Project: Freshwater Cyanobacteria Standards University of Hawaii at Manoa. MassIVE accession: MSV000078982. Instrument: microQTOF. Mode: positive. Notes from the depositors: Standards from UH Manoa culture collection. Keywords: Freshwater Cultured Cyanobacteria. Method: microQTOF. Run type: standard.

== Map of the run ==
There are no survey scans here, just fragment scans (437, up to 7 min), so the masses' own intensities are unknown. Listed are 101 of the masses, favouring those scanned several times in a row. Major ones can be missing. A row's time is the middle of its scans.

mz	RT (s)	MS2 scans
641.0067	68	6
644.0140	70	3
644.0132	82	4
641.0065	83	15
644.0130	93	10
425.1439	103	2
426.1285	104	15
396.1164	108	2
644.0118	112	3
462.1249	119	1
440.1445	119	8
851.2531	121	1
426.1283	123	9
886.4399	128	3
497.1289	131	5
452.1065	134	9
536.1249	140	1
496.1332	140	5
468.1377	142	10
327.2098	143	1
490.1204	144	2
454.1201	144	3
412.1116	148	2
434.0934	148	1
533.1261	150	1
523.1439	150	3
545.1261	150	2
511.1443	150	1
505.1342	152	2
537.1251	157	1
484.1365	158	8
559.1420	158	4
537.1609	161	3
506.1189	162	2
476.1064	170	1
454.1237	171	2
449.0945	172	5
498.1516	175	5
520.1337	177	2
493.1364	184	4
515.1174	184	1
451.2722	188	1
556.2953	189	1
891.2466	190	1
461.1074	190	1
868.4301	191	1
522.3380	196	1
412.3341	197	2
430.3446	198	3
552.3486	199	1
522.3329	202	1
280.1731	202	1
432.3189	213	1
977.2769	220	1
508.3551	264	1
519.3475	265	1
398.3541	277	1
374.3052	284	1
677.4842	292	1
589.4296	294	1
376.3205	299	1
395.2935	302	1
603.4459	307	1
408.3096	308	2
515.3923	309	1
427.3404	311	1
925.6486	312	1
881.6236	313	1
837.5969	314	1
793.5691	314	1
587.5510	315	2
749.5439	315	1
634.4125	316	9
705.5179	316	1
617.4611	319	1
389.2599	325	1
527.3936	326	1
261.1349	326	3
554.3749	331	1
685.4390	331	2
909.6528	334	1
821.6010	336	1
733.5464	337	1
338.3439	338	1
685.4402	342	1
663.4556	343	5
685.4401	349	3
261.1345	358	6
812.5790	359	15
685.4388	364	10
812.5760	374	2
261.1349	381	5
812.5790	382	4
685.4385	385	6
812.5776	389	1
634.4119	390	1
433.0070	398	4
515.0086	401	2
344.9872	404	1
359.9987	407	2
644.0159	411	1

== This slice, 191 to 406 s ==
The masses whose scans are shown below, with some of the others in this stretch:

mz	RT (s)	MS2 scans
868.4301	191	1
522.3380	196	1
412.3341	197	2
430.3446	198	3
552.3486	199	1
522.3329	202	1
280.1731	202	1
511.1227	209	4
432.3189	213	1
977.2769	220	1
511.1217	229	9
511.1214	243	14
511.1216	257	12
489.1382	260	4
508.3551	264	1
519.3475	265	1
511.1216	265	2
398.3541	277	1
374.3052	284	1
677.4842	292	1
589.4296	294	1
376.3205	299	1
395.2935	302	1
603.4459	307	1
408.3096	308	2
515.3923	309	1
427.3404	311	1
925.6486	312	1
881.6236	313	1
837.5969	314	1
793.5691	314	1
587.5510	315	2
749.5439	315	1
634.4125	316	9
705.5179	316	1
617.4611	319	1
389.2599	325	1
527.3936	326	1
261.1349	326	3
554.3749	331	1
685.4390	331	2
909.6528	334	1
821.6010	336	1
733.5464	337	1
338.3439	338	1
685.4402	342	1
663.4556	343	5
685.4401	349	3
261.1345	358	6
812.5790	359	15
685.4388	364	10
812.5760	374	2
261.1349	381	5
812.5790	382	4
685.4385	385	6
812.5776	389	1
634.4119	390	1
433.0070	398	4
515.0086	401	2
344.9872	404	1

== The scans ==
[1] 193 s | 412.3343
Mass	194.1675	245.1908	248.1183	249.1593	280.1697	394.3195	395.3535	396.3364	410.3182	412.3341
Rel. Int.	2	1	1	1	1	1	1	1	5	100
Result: Tentative composition C26H42N3O+. A better scan would help confirm this.

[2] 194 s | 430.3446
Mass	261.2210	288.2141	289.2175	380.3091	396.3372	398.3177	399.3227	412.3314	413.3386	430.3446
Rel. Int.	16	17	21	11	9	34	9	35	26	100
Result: Tentative composition C26H44N3O2+. Estimated probability 0.59.
Peak formulas, by exact mass: 412.3314 = C26H42N3O+ (H2O lost); 398.3177 = C25H40N3O+ (CH4O lost); 380.3091 = C25H38N3+; 289.2175 = C19H29O2+; 261.2210 = C18H29O+

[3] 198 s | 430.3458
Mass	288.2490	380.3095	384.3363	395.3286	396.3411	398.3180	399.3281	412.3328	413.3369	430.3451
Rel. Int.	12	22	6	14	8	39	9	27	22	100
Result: Neutral losses: H2O to 412.3328, CH4O to 398.3180. Candidate ion formulas, none certain: C24H49NO3P+, score 0.29.

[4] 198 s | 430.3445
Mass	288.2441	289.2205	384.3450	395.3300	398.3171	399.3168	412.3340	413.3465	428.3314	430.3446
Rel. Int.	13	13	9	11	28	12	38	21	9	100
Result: Neutral losses: H2O to 412.3340, CH4O to 398.3171.

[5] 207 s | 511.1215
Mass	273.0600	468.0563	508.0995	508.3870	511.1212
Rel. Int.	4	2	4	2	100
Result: Tentative composition C24H24NaO11+.

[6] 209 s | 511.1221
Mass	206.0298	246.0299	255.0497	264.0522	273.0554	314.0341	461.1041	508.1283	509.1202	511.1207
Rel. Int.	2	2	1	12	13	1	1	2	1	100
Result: Tentative composition C24H24NaO11+. Estimated probability 0.59.
Peak formulas, by exact mass: 511.1207 = C24H24NaO11+ (precursor); 255.0497 = C11H11O7+

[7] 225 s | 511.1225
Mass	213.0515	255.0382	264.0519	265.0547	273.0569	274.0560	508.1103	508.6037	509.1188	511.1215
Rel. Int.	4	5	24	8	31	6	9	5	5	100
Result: Tentative composition C24H24NaO11+.

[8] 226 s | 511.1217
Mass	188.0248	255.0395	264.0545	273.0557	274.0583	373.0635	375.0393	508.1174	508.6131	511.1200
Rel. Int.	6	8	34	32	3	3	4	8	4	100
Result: Tentative composition C24H24NaO11+. A better scan would help confirm this. Estimated probability 0.77.

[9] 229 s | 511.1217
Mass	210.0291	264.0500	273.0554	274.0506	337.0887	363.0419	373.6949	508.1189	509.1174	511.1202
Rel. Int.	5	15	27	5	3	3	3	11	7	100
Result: Tentative composition C24H24NaO11+. A better scan would help confirm this.

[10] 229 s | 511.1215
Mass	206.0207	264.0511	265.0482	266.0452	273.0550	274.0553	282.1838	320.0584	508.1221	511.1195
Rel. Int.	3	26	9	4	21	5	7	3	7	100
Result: Tentative composition C24H24NaO11+. A better scan would help confirm this.

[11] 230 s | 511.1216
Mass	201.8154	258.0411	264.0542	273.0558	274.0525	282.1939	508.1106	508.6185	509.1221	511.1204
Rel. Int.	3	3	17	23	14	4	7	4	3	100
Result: Tentative composition C24H24NaO11+. A better scan would help confirm this. Estimated probability 0.81.

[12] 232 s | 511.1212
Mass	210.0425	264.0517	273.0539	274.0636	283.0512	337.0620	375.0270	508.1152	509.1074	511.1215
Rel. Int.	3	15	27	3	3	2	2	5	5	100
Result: Tentative composition C24H24NaO11+. A better scan would help confirm this. Estimated probability 0.81.

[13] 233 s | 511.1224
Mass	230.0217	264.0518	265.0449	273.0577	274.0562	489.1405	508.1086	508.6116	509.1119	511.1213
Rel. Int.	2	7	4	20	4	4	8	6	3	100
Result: Tentative composition C24H24NaO11+.

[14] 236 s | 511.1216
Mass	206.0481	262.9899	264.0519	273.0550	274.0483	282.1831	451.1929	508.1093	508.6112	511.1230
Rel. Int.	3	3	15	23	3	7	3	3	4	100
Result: Tentative composition C24H24NaO11+. A better scan would help confirm this.

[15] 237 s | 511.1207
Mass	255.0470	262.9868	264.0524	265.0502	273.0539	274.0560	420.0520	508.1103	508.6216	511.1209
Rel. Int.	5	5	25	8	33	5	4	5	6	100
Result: Tentative composition C24H24NaO11+. A better scan would help confirm this. Estimated probability 0.80.
Peak formulas, by exact mass: 511.1209 = C24H24NaO11+ (precursor); 265.0502 = C16H9O4+; 255.0470 = C9H12NaO7+

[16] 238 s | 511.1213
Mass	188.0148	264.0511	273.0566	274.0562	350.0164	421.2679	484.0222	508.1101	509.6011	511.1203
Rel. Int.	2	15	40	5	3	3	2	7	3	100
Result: Tentative composition C24H24NaO11+. A better scan would help confirm this. Estimated probability 0.81.

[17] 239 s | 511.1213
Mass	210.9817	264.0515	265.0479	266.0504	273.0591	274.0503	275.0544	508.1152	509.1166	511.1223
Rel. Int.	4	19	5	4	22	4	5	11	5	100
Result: Tentative composition C24H24NaO11+. A better scan would help confirm this.

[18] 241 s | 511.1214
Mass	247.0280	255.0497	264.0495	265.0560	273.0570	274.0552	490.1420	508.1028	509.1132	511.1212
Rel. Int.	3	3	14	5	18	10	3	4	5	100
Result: Tentative composition C24H24NaO11+. A better scan would help confirm this. Estimated probability 0.79.
Peak formulas, by exact mass: 511.1212 = C24H24NaO11+ (precursor); 273.0570 = C9H14NaO8+; 265.0560 = C9H13O9+

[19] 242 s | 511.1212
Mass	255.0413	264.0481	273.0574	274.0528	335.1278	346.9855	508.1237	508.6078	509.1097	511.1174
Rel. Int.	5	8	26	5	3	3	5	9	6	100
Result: Tentative composition C24H24NaO11+. A better scan would help confirm this. Estimated probability 0.78.
Peak formulas, by exact mass: 511.1174 = C24H24NaO11+ (precursor); 273.0574 = C9H14NaO8+

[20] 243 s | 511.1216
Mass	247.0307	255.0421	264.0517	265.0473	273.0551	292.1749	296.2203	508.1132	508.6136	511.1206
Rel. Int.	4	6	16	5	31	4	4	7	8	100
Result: Tentative composition C24H24NaO11+. Estimated probability 0.59.
Peak formulas, by exact mass: 511.1206 = C24H24NaO11+ (precursor); 265.0473 = C14H10NaO4+

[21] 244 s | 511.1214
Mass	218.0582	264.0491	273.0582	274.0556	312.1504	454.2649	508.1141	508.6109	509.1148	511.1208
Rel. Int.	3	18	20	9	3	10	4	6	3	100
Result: Tentative composition C24H24NaO11+. A better scan would help confirm this. Estimated probability 0.80.
Peak formulas, by exact mass: 273.0582 = C9H14NaO8+

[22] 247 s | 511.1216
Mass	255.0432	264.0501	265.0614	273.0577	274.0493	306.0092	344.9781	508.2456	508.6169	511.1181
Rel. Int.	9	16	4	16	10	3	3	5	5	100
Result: Tentative composition C24H24NaO11+. A better scan would help confirm this.

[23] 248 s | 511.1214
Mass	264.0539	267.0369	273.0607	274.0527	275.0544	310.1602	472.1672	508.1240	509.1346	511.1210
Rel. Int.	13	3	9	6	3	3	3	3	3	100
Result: Tentative composition C24H24NaO11+. A better scan would help confirm this.

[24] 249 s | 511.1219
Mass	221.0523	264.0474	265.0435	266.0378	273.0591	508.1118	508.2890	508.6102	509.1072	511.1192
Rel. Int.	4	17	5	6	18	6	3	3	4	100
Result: Tentative composition C24H24NaO11+. A better scan would help confirm this.

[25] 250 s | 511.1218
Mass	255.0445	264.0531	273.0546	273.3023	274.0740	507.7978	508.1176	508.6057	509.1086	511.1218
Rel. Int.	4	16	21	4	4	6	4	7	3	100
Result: Tentative composition C24H24NaO11+. Estimated probability 0.61.

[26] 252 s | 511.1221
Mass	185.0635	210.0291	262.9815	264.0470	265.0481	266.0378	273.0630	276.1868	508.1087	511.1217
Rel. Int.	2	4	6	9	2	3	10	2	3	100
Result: Tentative composition C24H24NaO11+.

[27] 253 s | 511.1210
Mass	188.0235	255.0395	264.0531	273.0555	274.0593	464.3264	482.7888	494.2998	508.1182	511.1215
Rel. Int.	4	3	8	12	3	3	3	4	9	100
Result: Tentative composition C24H24NaO11+. A better scan would help confirm this.

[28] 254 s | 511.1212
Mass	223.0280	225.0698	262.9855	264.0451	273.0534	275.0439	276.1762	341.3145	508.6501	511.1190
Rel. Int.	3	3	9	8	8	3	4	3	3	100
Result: Tentative composition C24H24NaO11+. A better scan would help confirm this.

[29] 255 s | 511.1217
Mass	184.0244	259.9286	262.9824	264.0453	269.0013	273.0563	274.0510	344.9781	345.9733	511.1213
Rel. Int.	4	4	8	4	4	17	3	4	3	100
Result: Tentative composition C24H24NaO11+. A better scan would help confirm this.

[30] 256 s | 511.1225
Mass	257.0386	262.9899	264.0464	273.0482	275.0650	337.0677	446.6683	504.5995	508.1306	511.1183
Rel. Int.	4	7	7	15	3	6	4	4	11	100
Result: Tentative composition C24H24NaO11+. A better scan would help confirm this.

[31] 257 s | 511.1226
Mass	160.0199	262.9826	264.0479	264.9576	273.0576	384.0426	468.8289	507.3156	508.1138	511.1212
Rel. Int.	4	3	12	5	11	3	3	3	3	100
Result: Tentative composition C24H24NaO11+.

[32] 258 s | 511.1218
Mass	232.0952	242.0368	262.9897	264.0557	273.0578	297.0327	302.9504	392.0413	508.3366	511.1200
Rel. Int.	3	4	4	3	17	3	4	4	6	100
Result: Tentative composition C24H24NaO11+. A better scan would help confirm this.

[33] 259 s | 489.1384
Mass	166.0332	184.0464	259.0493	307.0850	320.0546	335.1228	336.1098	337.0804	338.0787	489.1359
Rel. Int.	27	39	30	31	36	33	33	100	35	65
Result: Tentative composition C24H25O11+. This ion alone may not settle the call. Much of the strong signal is not assigned to this ion.

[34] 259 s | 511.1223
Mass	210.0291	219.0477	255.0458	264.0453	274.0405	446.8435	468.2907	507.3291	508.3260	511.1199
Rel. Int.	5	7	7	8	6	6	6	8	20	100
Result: Tentative composition C24H24NaO11+. A better scan would help confirm this.

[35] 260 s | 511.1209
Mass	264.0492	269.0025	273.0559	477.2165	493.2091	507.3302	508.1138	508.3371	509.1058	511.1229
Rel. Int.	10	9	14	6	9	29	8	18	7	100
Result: Tentative composition C24H24NaO11+. A better scan would help confirm this.

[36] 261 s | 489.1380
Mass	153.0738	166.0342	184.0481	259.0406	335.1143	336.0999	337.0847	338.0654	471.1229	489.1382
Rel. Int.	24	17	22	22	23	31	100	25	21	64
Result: Tentative composition C24H25O11+. This ion alone may not settle the call. Estimated probability 0.55.
Peak formulas, by exact mass: 489.1382 = C24H25O11+ (precursor); 337.0847 = C23H13O3+; 335.1143 = C17H19O7+

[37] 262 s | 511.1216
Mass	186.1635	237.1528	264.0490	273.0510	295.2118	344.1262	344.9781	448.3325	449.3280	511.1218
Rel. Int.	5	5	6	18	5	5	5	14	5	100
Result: Tentative composition C24H24NaO11+. A better scan would help confirm this.

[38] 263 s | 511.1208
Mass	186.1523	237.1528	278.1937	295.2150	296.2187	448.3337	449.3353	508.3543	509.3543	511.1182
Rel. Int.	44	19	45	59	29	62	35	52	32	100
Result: Tentative composition C24H24NaO11+. A better scan would help confirm this. Much of the strong signal is not assigned to this ion.

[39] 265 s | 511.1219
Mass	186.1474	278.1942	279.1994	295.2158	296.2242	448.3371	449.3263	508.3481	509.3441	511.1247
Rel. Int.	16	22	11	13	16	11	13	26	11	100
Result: Tentative composition C24H24NaO11+. A better scan would help confirm this. Much of the strong signal is not assigned to this ion.

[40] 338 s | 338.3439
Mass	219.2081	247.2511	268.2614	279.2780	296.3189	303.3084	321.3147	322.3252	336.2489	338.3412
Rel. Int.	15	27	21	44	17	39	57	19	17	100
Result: Tentatively the lipid FA 22:1 amide (C22H43NO, [M+H]+).

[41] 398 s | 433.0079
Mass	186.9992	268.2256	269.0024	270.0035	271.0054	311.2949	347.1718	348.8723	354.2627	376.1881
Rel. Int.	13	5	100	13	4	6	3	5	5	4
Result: Candidate ion formulas, none certain: C18H15BrClN4O2+, score 0.20.

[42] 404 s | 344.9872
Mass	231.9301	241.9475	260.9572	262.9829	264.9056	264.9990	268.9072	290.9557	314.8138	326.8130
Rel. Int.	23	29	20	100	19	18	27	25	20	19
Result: Neutral losses: 3 H2O to 290.9557. Candidate ion formulas, none certain: C9H11KN2O8P+, score 0.13.

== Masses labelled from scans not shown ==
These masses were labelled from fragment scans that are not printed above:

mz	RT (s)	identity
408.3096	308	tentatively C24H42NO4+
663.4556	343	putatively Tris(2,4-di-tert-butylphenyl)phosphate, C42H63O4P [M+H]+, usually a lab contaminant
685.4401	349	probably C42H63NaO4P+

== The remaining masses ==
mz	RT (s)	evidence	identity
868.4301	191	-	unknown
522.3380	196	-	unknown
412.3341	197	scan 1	tentatively C26H42N3O+
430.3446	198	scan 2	tentatively C26H44N3O2+
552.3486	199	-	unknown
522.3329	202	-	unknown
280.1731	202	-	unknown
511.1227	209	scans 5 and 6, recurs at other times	tentatively C24H24NaO11+ (perhaps background, or a peak's tail)
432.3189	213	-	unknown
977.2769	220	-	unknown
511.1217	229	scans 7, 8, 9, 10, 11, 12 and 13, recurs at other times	tentatively C24H24NaO11+ (perhaps background, or a peak's tail)
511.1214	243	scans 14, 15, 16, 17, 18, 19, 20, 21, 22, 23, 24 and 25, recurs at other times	tentatively C24H24NaO11+ (perhaps background, or a peak's tail)
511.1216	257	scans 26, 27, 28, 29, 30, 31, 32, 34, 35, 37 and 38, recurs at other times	tentatively C24H24NaO11+ (perhaps background, or a peak's tail)
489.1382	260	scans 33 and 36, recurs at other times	tentatively C24H25O11+ (the spectrum may be mixed) (perhaps background, or a peak's tail)
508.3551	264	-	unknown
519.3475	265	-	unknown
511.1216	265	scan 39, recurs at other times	tentatively C24H24NaO11+ (the spectrum may be mixed) (perhaps background, or a peak's tail)
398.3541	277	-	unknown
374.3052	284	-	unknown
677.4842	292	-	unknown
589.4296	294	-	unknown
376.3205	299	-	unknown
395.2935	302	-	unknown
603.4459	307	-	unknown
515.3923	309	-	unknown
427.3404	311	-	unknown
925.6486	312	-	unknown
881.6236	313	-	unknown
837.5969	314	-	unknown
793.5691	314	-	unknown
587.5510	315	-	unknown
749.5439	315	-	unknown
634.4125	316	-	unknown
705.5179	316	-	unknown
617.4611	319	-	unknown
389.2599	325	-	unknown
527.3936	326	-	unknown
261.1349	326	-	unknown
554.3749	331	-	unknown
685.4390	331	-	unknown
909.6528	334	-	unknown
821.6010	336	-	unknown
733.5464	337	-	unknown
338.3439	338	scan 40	tentatively FA 22:1 amide, C22H43NO [M+H]+, usually a lab contaminant
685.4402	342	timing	probably [M+Na]+ of the molecule that gives 663.4556 (putatively Tris(2,4-di-tert-butylphenyl)phosphate), usually a lab contaminant
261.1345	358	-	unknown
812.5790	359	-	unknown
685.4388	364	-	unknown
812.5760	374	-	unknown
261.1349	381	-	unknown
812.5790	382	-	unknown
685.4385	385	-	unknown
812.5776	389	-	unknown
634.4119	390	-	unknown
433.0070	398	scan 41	unknown
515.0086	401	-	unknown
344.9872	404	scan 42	unknown

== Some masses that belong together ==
- At 343 s, 2 masses probably come from one molecule, putatively Tris(2,4-di-tert-butylphenyl)phosphate (C42H63O4P), usually a lab contaminant: 663.4556 [M+H]+ and 685.4402 [M+Na]+.